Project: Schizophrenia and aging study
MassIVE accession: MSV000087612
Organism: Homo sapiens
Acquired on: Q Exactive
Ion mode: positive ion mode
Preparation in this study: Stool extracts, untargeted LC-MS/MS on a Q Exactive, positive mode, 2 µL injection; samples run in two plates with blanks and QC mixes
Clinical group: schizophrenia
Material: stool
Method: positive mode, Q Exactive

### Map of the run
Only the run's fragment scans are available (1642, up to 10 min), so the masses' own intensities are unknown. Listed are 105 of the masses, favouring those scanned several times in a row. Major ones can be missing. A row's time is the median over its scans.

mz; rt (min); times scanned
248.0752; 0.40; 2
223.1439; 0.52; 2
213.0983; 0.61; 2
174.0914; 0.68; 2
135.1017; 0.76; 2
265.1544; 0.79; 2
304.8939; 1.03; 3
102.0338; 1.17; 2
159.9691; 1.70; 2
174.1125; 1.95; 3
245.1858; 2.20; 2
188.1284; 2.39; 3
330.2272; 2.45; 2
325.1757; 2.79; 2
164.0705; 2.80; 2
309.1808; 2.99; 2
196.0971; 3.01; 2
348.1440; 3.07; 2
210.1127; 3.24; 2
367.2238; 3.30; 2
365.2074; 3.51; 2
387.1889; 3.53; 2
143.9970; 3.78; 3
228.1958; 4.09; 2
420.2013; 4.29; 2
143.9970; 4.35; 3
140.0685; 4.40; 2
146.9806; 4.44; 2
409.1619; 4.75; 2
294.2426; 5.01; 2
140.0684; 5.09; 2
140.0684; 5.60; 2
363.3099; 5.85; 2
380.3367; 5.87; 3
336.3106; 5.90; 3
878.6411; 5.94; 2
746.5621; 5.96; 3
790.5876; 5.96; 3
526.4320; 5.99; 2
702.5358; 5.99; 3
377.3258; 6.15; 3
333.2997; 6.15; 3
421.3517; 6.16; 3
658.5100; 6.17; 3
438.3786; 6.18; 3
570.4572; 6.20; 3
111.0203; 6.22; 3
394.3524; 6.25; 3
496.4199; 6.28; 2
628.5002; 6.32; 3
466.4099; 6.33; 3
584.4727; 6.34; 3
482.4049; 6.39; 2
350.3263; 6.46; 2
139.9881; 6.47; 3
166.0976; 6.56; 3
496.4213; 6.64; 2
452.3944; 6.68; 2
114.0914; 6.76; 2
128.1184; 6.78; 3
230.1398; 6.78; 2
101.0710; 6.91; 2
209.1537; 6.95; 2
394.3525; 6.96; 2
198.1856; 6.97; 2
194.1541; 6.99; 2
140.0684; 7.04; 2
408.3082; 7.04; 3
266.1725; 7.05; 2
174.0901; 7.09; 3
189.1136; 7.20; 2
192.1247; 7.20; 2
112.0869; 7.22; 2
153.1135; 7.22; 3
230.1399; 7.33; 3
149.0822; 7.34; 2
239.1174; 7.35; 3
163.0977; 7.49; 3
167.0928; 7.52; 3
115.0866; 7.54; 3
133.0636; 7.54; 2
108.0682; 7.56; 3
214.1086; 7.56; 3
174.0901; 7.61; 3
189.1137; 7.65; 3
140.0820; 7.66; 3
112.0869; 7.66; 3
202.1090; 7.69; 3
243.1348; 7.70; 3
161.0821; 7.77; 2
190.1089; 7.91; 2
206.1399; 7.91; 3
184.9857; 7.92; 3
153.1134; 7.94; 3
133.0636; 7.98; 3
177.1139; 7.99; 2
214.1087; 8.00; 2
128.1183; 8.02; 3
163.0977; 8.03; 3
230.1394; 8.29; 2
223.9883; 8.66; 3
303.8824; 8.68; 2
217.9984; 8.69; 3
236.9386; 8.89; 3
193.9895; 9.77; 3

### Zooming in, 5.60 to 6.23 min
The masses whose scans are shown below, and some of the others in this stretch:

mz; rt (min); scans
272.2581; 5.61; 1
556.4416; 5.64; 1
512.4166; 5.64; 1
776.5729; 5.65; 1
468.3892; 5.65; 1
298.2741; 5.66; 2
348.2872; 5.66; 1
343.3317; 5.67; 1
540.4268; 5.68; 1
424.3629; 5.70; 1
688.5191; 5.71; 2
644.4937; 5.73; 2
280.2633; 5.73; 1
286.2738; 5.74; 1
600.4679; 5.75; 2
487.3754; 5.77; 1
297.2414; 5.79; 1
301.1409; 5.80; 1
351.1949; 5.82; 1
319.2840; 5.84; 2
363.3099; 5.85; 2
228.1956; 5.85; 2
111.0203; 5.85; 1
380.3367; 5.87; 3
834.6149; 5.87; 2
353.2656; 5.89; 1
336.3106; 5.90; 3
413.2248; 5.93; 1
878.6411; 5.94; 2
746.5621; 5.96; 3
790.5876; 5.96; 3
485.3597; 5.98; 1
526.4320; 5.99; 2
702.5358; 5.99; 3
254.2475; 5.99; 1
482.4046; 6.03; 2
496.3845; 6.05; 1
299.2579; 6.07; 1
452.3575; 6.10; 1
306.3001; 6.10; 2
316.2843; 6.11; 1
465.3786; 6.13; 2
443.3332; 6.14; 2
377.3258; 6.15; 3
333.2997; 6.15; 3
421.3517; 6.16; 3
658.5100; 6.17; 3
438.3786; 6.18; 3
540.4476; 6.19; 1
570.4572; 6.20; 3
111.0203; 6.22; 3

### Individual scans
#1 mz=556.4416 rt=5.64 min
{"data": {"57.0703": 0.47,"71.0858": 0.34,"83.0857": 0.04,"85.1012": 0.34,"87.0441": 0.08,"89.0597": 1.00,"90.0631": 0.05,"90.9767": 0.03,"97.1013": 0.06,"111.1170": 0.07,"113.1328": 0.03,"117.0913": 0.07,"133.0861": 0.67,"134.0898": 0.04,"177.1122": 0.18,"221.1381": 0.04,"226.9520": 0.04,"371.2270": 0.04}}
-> [M+NH4]+ of C28H58O9; probably Octaethylene glycol monododecyl ether, CCCCCCCCCCCCOCCOCCOCCOCCOCCOCCOCCOCCO or a near isomer. Confidence 0.74. Class: Organooxygen compounds.
Peaks: 221.1381 = C10H21O5+ | 177.1122 = C8H17O4+ | 133.0861 = C6H13O3+ | 117.0913 = C6H13O2+ | 111.1170 = C8H15+ | 97.1013 = C7H13+ | 89.0597 = C4H9O2+ | 87.0441 = C4H7O2+ | 85.1012 = C6H13+ | 83.0857 = C6H11+ | 71.0858 = C5H11+ | 57.0703 = C4H9+

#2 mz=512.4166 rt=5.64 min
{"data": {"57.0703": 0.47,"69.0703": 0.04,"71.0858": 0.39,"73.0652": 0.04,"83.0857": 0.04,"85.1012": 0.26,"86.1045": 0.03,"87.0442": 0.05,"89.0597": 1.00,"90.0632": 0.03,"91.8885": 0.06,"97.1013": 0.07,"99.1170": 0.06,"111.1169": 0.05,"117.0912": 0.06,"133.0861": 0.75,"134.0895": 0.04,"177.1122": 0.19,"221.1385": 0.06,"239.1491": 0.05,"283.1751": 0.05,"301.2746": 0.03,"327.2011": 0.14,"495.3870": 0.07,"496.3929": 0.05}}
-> Tentatively Dodecylheptaglycol, CCCCCCCCCCCCOCCOCCOCCOCCOCCOCCOCCO or a related isomer (C26H54O8, [M+NH4]+). Confidence 0.54. Class: Organooxygen compounds.
Peaks: 327.2011 = C14H31O8+ | 283.1751 = C12H27O7+ | 239.1491 = C10H23O6+ | 221.1385 = C10H21O5+ | 177.1122 = C8H17O4+ | 133.0861 = C6H13O3+ | 117.0912 = C6H13O2+ | 111.1169 = C8H15+ | 99.1170 = C7H15+ | 97.1013 = C7H13+ | 89.0597 = C4H9O2+ | 87.0442 = C4H7O2+ | 85.1012 = C6H13+ | 83.0857 = C6H11+ | 73.0652 = C4H9O+ | 71.0858 = C5H11+ | 69.0703 = C5H9+ | 57.0703 = C4H9+

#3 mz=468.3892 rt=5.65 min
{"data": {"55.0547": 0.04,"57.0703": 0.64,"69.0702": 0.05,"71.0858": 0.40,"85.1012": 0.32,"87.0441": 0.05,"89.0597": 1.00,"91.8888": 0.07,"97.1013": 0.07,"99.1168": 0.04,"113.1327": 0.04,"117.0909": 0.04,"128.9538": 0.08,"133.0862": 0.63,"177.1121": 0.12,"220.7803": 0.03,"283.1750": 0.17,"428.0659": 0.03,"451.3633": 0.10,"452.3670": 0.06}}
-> Tentatively Hexaethylene glycol monododecyl ether, CCCCCCCCCCCCOCCOCCOCCOCCOCCOCCO or a related isomer (C24H50O7, [M+NH4]+). Confidence 0.56. Class: Organooxygen compounds.
Peaks: 451.3633 = C24H51O7+ (loss of NH3) | 283.1750 = C12H27O7+ | 99.1168 = C7H15+ | 97.1013 = C7H13+ | 87.0441 = C4H7O2+ | 85.1012 = C6H13+ | 71.0858 = C5H11+ | 69.0702 = C5H9+ | 57.0703 = C4H9+ | 55.0547 = C4H7+

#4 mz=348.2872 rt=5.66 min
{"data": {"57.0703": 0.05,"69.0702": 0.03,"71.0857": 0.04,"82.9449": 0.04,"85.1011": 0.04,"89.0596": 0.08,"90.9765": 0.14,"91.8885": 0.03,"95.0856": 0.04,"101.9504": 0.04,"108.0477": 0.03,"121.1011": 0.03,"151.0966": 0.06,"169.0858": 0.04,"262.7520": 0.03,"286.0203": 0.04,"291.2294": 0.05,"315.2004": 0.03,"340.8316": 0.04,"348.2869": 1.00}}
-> By mass alone: 151.0966 C6H15O4+, 121.1011 C9H13+, 95.0856 C7H11+, 89.0596 C4H9O2+, 85.1011 C6H13+, 71.0857 C5H11+, 69.0702 C5H9+, 57.0703 C4H9+. No confident formula. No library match.

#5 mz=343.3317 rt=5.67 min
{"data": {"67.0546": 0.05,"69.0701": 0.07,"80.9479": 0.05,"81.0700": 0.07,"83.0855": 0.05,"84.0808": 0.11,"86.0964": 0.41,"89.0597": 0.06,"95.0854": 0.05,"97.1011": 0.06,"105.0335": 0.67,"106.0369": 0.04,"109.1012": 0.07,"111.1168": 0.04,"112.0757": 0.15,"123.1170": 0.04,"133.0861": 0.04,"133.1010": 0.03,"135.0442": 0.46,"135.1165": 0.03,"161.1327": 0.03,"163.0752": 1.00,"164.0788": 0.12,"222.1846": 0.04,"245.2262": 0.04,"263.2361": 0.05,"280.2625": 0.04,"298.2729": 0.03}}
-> By mass alone: 112.0757 C6H10NO+, 109.1012 C8H13+, 97.1011 C7H13+, 95.0854 C7H11+, 89.0597 C4H9O2+, 86.0964 C5H12N+, 84.0808 C5H10N+, 81.0700 C6H9+, 69.0701 C5H9+, 67.0546 C5H7+. No confident formula. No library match.

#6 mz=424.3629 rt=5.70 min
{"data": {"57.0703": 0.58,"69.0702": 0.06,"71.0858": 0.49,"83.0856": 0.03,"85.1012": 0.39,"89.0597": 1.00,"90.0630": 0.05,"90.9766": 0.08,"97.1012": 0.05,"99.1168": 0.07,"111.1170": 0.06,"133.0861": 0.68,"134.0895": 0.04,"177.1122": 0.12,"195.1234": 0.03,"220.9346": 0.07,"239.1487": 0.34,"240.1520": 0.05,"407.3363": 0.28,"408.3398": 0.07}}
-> Tentatively Laureth-5, CCCCCCCCCCCCOCCOCCOCCOCCOCCO or a related isomer (C22H46O6, [M+NH4]+). Confidence 0.69. Class: Organooxygen compounds.
Peaks: 407.3363 = C22H47O6+ (loss of NH3) | 239.1487 = C10H23O6+ | 111.1170 = C8H15+ | 99.1168 = C7H15+ | 97.1012 = C7H13+ | 85.1012 = C6H13+ | 71.0858 = C5H11+ | 69.0702 = C5H9+ | 57.0703 = C4H9+

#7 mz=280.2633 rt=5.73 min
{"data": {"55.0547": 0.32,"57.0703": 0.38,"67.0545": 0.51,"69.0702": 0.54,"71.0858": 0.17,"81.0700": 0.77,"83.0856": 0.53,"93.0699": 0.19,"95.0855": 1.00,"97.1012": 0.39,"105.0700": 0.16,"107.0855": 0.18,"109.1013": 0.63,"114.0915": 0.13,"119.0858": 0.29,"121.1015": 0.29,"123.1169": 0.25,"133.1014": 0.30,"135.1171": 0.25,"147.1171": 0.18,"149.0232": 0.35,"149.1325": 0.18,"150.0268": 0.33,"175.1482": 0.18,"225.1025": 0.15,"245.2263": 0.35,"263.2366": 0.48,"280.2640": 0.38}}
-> The ion is C18H34NO+. Confidence 1.00. Class: Fatty Acyls.
Peaks: 280.2640 = C18H34NO+ precursor | 263.2366 = C18H31O+ (loss of NH3) | 245.2263 = C18H29+ (loss of H2O + NH3) | 149.1325 = C11H17+ | 147.1171 = C11H15+ | 135.1171 = C10H15+ | 133.1014 = C10H13+ | 123.1169 = C9H15+ | 121.1015 = C9H13+ | 119.0858 = C9H11+ | 114.0915 = C6H12NO+ | 109.1013 = C8H13+ | 107.0855 = C8H11+ | 105.0700 = C8H9+ | 97.1012 = C7H13+ | 95.0855 = C7H11+ | 93.0699 = C7H9+ | 83.0856 = C6H11+ | 81.0700 = C6H9+ | 71.0858 = C5H11+ | 69.0702 = C5H9+ | 67.0545 = C5H7+ | 57.0703 = C4H9+ | 55.0547 = C4H7+

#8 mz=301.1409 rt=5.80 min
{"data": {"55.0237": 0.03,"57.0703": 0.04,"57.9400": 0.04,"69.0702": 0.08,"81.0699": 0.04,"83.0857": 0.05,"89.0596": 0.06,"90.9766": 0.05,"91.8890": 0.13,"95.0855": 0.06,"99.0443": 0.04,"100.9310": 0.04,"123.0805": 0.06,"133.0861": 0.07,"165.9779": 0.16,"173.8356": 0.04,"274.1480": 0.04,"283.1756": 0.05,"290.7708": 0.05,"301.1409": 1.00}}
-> Best ion formula, uncertain: C16H22NaO4+. A better scan would help confirm this.

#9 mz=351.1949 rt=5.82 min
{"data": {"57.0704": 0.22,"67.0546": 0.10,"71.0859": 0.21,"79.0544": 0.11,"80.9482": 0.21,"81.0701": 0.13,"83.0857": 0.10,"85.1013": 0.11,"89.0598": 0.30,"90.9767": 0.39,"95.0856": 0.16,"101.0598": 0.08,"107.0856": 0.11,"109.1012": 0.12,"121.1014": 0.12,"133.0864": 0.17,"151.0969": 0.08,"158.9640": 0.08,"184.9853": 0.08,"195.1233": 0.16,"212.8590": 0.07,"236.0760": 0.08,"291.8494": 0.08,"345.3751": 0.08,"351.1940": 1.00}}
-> By mass alone: 151.0969 C6H15O4+, 133.0864 C6H13O3+, 121.1014 C9H13+, 109.1012 C8H13+, 107.0856 C8H11+, 101.0598 C5H9O2+, 95.0856 C7H11+, 89.0598 C4H9O2+, 85.1013 C6H13+, 83.0857 C6H11+, 81.0701 C6H9+, 79.0544 C6H7+, 71.0859 C5H11+, 67.0546 C5H7+, 57.0704 C4H9+. No confident formula. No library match.

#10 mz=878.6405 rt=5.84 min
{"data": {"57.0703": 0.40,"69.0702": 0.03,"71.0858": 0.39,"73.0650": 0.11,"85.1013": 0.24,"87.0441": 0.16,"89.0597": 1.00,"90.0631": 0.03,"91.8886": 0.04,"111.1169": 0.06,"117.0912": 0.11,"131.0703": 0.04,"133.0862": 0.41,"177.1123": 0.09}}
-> Tentatively CCCCCCCCCCCCCOCCOCCOCCOCCOCCOCCOCCOCCOCCOCCOCCOCCOCCOCCOCCO or a related isomer (C43H88O16, [M+NH4]+). Confidence 0.51.
Peaks: 177.1123 = C8H17O4+ | 133.0862 = C6H13O3+ | 117.0912 = C6H13O2+ | 111.1169 = C8H15+ | 89.0597 = C4H9O2+ | 87.0441 = C4H7O2+ | 85.1013 = C6H13+ | 73.0650 = C4H9O+ | 71.0858 = C5H11+ | 57.0703 = C4H9+
Candidates for C43H88O16 [M+NH4]+, with the chance of each: CCCCCCCCCCCCCOCCOCCOCCOCCOCCOCCOCCOCCOCCOCCOCCOCCOCCOCCOCCO, p=0.28 | CC(C)CCCCCCCCCCOCCOCCOCCOCCOCCOCCOCCOCCOCCOCCOCCOCCOCCOCCOCCO, p=0.07 | something else, p=0.65

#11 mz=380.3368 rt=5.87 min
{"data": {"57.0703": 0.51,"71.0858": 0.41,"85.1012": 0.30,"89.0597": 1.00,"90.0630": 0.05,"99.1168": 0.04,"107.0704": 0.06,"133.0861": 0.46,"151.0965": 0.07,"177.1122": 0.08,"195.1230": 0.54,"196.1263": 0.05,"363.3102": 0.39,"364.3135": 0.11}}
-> [M+NH4]+ of C20H42O5; probably 3,6,9,12-Tetraoxatetracosan-1-ol, CCCCCCCCCCCCOCCOCCOCCOCCO or a near isomer. Confidence 0.79. Class: Organooxygen compounds.
Peaks: 363.3102 = C20H43O5+ (loss of NH3) | 195.1230 = C8H19O5+ | 151.0965 = C6H15O4+ | 107.0704 = C4H11O3+ | 85.1012 = C6H13+ | 71.0858 = C5H11+ | 57.0703 = C4H9+

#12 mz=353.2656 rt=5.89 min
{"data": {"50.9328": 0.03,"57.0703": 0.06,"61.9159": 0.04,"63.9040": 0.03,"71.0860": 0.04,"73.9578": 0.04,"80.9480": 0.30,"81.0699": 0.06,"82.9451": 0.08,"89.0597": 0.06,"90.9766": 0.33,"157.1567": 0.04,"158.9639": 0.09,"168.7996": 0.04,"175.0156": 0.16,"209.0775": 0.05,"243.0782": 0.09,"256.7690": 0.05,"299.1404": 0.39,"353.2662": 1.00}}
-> The ion is C19H38NaO4+. Another ion of the same compound would help confirm this.

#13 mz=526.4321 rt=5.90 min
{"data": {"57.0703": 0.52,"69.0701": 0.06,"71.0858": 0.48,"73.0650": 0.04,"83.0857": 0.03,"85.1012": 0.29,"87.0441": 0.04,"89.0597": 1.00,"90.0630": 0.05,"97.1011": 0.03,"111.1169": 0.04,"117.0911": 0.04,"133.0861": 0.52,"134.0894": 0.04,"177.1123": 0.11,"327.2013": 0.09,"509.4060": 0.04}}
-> Tentatively CCCCCCCCCCCCCOCCOCCOCCOCCOCCOCCOCCO or a related isomer (C27H56O8, [M+NH4]+). Confidence 0.69. Class: Organooxygen compounds.
Peaks: 509.4060 = C27H57O8+ (loss of NH3) | 327.2013 = C14H31O8+ | 87.0441 = C4H7O2+ | 85.1012 = C6H13+ | 73.0650 = C4H9O+ | 71.0858 = C5H11+ | 69.0701 = C5H9+ | 57.0703 = C4H9+

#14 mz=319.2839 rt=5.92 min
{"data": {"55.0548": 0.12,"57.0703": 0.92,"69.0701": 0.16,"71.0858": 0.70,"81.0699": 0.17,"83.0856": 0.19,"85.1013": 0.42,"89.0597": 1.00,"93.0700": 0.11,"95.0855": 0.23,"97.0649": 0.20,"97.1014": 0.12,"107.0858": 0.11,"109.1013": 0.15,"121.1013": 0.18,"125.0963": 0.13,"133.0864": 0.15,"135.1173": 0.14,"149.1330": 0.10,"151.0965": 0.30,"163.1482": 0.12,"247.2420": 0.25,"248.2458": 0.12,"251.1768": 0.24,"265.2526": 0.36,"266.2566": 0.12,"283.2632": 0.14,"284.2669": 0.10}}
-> [M+H]+ of C18H38O4; probably Triethylene Glycol Monododecyl Ether, CCCCCCCCCCCCOCCOCCOCCO or a near isomer. Confidence 0.75.
Peaks: 283.2632 = C18H35O2+ (loss of 2 H2O) | 265.2526 = C18H33O+ (loss of 3 H2O) | 247.2420 = C18H31+ | 163.1482 = C12H19+ | 151.0965 = C6H15O4+ | 149.1330 = C11H17+ | 135.1173 = C10H15+ | 125.0963 = C8H13O+ | 121.1013 = C9H13+ | 109.1013 = C8H13+ | 107.0858 = C8H11+ | 97.1014 = C7H13+ | 97.0649 = C6H9O+ | 95.0855 = C7H11+ | 93.0700 = C7H9+ | 85.1013 = C6H13+ | 83.0856 = C6H11+ | 81.0699 = C6H9+ | 71.0858 = C5H11+ | 69.0701 = C5H9+ | 57.0703 = C4H9+ | 55.0548 = C4H7+

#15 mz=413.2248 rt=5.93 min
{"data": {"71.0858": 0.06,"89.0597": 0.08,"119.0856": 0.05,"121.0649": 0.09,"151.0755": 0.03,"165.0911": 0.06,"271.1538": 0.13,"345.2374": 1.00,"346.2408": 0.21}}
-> By mass alone: 121.0649 C8H9O+, 89.0597 C4H9O2+, 71.0858 C5H11+. No confident formula. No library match.

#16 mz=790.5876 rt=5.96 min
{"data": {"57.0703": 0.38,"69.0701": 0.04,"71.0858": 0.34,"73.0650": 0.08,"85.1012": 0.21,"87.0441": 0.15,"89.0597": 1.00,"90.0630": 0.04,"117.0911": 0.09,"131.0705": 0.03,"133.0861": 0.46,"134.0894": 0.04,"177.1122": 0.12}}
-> Likely formula C39H80O14 ([M+NH4]+, ion C39H84NO14+). Confidence 0.90. Class: Organooxygen compounds.
Peaks: 177.1122 = C8H17O4+ | 133.0861 = C6H13O3+ | 117.0911 = C6H13O2+ | 89.0597 = C4H9O2+ | 87.0441 = C4H7O2+ | 85.1012 = C6H13+ | 73.0650 = C4H9O+ | 71.0858 = C5H11+ | 57.0703 = C4H9+
Candidates for C39H80O14 [M+NH4]+, with the chance of each: CCCCCCCCCCCCCOCCOCCOCCOCCOCCOCCOCCOCCOCCOCCOCCOCCOCCO, p=0.26 | CC(C)CCCCCCCCCCOCCOCCOCCOCCOCCOCCOCCOCCOCCOCCOCCOCCOCCO, p=0.05 | something else, p=0.69

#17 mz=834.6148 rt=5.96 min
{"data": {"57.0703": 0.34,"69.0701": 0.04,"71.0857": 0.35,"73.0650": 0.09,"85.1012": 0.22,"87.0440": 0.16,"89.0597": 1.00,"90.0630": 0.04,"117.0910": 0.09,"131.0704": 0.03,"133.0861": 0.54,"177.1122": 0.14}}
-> Likely formula C41H84O15 ([M+NH4]+, ion C41H88NO15+). Confidence 0.83. Class: Organooxygen compounds.
Peaks: 177.1122 = C8H17O4+ | 133.0861 = C6H13O3+ | 117.0910 = C6H13O2+ | 89.0597 = C4H9O2+ | 87.0440 = C4H7O2+ | 85.1012 = C6H13+ | 73.0650 = C4H9O+ | 71.0857 = C5H11+ | 57.0703 = C4H9+
Candidates for C41H84O15 [M+NH4]+, with the chance of each: CCCCCCCCCCCCCOCCOCCOCCOCCOCCOCCOCCOCCOCCOCCOCCOCCOCCOCCO, p=0.28 | CC(C)CCCCCCCCCCOCCOCCOCCOCCOCCOCCOCCOCCOCCOCCOCCOCCOCCOCCO, p=0.06 | something else, p=0.66

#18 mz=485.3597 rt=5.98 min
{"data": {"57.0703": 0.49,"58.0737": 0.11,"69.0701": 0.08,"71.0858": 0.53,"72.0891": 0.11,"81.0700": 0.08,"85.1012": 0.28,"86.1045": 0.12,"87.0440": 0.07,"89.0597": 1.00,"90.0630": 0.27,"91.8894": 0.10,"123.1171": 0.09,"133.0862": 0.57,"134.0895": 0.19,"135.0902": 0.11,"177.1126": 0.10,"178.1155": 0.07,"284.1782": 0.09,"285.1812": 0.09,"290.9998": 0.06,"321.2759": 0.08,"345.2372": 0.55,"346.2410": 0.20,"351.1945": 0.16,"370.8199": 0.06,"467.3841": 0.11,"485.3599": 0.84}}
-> Likely formula C29H50O4 ([M+Na]+, ion C29H50NaO4+). Another ion of the same compound would help confirm this. Confidence 0.85.
Peaks: 485.3599 = C29H50NaO4+ precursor | 321.2759 = C19H38NaO2+ | 123.1171 = C9H15+ | 87.0440 = C4H7O2+ | 85.1012 = C6H13+ | 81.0700 = C6H9+ | 71.0858 = C5H11+ | 69.0701 = C5H9+ | 57.0703 = C4H9+

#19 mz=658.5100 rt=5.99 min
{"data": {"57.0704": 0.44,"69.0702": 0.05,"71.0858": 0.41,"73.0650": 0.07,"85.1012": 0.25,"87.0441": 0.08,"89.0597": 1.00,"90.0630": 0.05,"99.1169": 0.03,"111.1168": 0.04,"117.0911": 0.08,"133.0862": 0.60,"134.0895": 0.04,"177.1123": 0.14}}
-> Tentatively C13-Alcohol-10-ethoxylate, CCCCCCCCCCCCCOCCOCCOCCOCCOCCOCCOCCOCCOCCOCCO or a related isomer (C33H68O11, [M+NH4]+). Confidence 0.53.
Peaks: 177.1123 = C8H17O4+ | 133.0862 = C6H13O3+ | 117.0911 = C6H13O2+ | 89.0597 = C4H9O2+ | 87.0441 = C4H7O2+ | 85.1012 = C6H13+ | 73.0650 = C4H9O+ | 71.0858 = C5H11+ | 69.0702 = C5H9+ | 57.0704 = C4H9+
Candidates for C33H68O11 [M+NH4]+, with the chance of each: C13-Alcohol-10-ethoxylate, CCCCCCCCCCCCCOCCOCCOCCOCCOCCOCCOCCOCCOCCOCCO, p=0.38 | CC(C)CCCCCCCCCCOCCOCCOCCOCCOCCOCCOCCOCCOCCOCCO, p=0.04 | something else, p=0.58

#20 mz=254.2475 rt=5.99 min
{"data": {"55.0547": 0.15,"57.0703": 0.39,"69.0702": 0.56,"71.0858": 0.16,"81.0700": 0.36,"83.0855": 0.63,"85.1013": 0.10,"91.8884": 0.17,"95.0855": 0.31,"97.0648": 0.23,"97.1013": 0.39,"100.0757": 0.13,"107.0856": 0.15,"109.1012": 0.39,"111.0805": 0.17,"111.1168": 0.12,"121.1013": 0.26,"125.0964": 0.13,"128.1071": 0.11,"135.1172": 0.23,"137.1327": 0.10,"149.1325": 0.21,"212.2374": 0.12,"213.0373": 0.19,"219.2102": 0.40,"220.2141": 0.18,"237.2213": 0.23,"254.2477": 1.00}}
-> Likely formula C16H31NO ([M+H]+, ion C16H32NO+). Confidence 0.73. Class: Fatty Acyls.
Peaks: 254.2477 = C16H32NO+ precursor | 237.2213 = C16H29O+ (loss of NH3) | 219.2102 = C16H27+ (loss of H2O + NH3) | 212.2374 = C14H30N+ (loss of C2H2O) | 137.1327 = C10H17+ | 135.1172 = C10H15+ | 128.1071 = C7H14NO+ | 125.0964 = C8H13O+ | 121.1013 = C9H13+ | 111.1168 = C8H15+ | 111.0805 = C7H11O+ | 109.1012 = C8H13+ | 107.0856 = C8H11+ | 100.0757 = C5H10NO+ | 97.1013 = C7H13+ | 97.0648 = C6H9O+ | 95.0855 = C7H11+ | 85.1013 = C6H13+ | 83.0855 = C6H11+ | 81.0700 = C6H9+ | 71.0858 = C5H11+ | 69.0702 = C5H9+ | 57.0703 = C4H9+ | 55.0547 = C4H7+

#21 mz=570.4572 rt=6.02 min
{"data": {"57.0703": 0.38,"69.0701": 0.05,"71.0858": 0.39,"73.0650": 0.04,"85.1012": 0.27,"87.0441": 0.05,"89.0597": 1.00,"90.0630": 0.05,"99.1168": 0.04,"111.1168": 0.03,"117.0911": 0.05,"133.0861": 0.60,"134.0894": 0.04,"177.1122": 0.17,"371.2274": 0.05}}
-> Tentatively CCCCCCCCCCCCCOCCOCCOCCOCCOCCOCCOCCOCCO or a related isomer (C29H60O9, [M+NH4]+). Confidence 0.52. Class: Organooxygen compounds.
Peaks: 371.2274 = C16H35O9+ | 177.1122 = C8H17O4+ | 133.0861 = C6H13O3+ | 117.0911 = C6H13O2+ | 89.0597 = C4H9O2+ | 87.0441 = C4H7O2+ | 85.1012 = C6H13+ | 73.0650 = C4H9O+ | 71.0858 = C5H11+ | 69.0701 = C5H9+ | 57.0703 = C4H9+
Candidates for C29H60O9 [M+NH4]+, with the chance of each: CCCCCCCCCCCCCOCCOCCOCCOCCOCCOCCOCCOCCO, p=0.41 | CC(C)CCCCCCCCCCOCCOCCOCCOCCOCCOCCOCCOCCO, p=0.10 | something else, p=0.49

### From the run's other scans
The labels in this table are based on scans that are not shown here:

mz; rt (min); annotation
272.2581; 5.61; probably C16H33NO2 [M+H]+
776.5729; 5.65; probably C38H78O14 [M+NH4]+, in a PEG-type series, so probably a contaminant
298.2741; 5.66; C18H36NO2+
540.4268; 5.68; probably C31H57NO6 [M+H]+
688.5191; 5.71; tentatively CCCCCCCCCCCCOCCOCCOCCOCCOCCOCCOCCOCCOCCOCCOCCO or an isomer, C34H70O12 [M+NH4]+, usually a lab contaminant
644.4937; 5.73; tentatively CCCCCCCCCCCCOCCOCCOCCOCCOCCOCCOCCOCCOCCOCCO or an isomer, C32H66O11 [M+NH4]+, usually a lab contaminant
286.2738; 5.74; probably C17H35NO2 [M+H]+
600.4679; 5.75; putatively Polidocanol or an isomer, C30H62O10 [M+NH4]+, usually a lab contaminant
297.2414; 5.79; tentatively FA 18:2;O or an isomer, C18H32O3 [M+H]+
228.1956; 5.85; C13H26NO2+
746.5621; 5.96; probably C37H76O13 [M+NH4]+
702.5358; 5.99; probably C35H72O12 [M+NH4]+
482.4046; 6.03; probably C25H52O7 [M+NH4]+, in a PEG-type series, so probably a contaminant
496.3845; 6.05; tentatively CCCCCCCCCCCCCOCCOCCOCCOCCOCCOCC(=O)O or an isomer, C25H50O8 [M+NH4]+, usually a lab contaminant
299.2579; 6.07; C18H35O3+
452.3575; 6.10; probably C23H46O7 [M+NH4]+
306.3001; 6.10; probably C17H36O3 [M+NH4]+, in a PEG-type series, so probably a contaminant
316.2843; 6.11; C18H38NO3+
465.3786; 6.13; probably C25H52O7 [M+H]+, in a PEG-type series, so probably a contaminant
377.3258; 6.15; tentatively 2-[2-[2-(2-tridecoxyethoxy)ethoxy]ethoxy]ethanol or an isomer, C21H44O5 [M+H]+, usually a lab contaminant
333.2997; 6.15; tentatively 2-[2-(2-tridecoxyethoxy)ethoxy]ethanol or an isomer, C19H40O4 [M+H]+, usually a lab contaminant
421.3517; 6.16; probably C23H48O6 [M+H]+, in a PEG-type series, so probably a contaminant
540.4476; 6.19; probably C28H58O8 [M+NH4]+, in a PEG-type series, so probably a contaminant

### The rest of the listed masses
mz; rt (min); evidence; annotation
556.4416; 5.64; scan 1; likely Octaethylene glycol monododecyl ether or an isomer, C28H58O9 [M+NH4]+, usually a lab contaminant
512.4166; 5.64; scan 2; tentatively Dodecylheptaglycol or an isomer, C26H54O8 [M+NH4]+, usually a lab contaminant
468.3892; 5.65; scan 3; tentatively Hexaethylene glycol monododecyl ether or an isomer, C24H50O7 [M+NH4]+, usually a lab contaminant
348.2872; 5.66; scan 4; no label
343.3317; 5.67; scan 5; no label
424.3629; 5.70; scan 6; tentatively Laureth-5 or an isomer, C22H46O6 [M+NH4]+, usually a lab contaminant
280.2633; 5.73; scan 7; C18H34NO+
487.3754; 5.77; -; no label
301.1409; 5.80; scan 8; tentatively C16H22NaO4+
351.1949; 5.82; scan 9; no label
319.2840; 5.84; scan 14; likely Triethylene Glycol Monododecyl Ether or an isomer, C18H38O4 [M+H]+, usually a lab contaminant
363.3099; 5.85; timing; probably [M+H]+ of the molecule that gives 380.3367 (likely 3,6,9,12-Tetraoxatetracosan-1-ol or an isomer), usually a lab contaminant
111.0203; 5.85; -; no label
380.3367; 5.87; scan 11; likely 3,6,9,12-Tetraoxatetracosan-1-ol or an isomer, C20H42O5 [M+NH4]+, usually a lab contaminant
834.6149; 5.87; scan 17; probably C41H84O15 [M+NH4]+
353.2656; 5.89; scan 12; probably C19H38NaO4+
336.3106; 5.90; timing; probably [M+NH4]+ of the molecule that gives 319.2840 (likely Triethylene Glycol Monododecyl Ether or an isomer), usually a lab contaminant
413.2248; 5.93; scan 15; no label
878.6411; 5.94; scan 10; tentatively CCCCCCCCCCCCCOCCOCCOCCOCCOCCOCCOCCOCCOCCOCCOCCOCCOCCOCCOCCO or an isomer, C43H88O16 [M+NH4]+, usually a lab contaminant
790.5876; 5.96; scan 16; probably C39H80O14 [M+NH4]+
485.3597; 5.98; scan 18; probably C29H50O4 [M+Na]+
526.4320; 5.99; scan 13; tentatively CCCCCCCCCCCCCOCCOCCOCCOCCOCCOCCOCCO or an isomer, C27H56O8 [M+NH4]+, usually a lab contaminant
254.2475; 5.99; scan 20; probably C16H31NO [M+H]+
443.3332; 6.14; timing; probably [M+Na]+ of the molecule that gives 421.3517 (C23H48O6), in a PEG-type series, so probably a contaminant
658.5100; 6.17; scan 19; tentatively C13-Alcohol-10-ethoxylate or an isomer, C33H68O11 [M+NH4]+, usually a lab contaminant
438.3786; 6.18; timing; probably [M+NH4]+ of the molecule that gives 421.3517 (C23H48O6), in a PEG-type series, so probably a contaminant
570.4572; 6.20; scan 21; tentatively CCCCCCCCCCCCCOCCOCCOCCOCCOCCOCCOCCOCCO or an isomer, C29H60O9 [M+NH4]+, usually a lab contaminant
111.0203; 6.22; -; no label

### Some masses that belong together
- At 5.84 min, 2 masses probably come from one molecule, likely Triethylene Glycol Monododecyl Ether or an isomer (C18H38O4), usually a lab contaminant: 319.2840 [M+H]+ and 336.3106 [M+NH4]+.
- At 5.87 min, 2 masses probably come from one molecule, likely 3,6,9,12-Tetraoxatetracosan-1-ol or an isomer (C20H42O5), usually a lab contaminant: 380.3367 [M+NH4]+ and 363.3099 [M+H]+.
- At 6.16 min, 3 masses probably come from one molecule, C23H48O6, in a PEG-type series, so probably a contaminant: 421.3517 [M+H]+, 443.3332 [M+Na]+ and 438.3786 [M+NH4]+.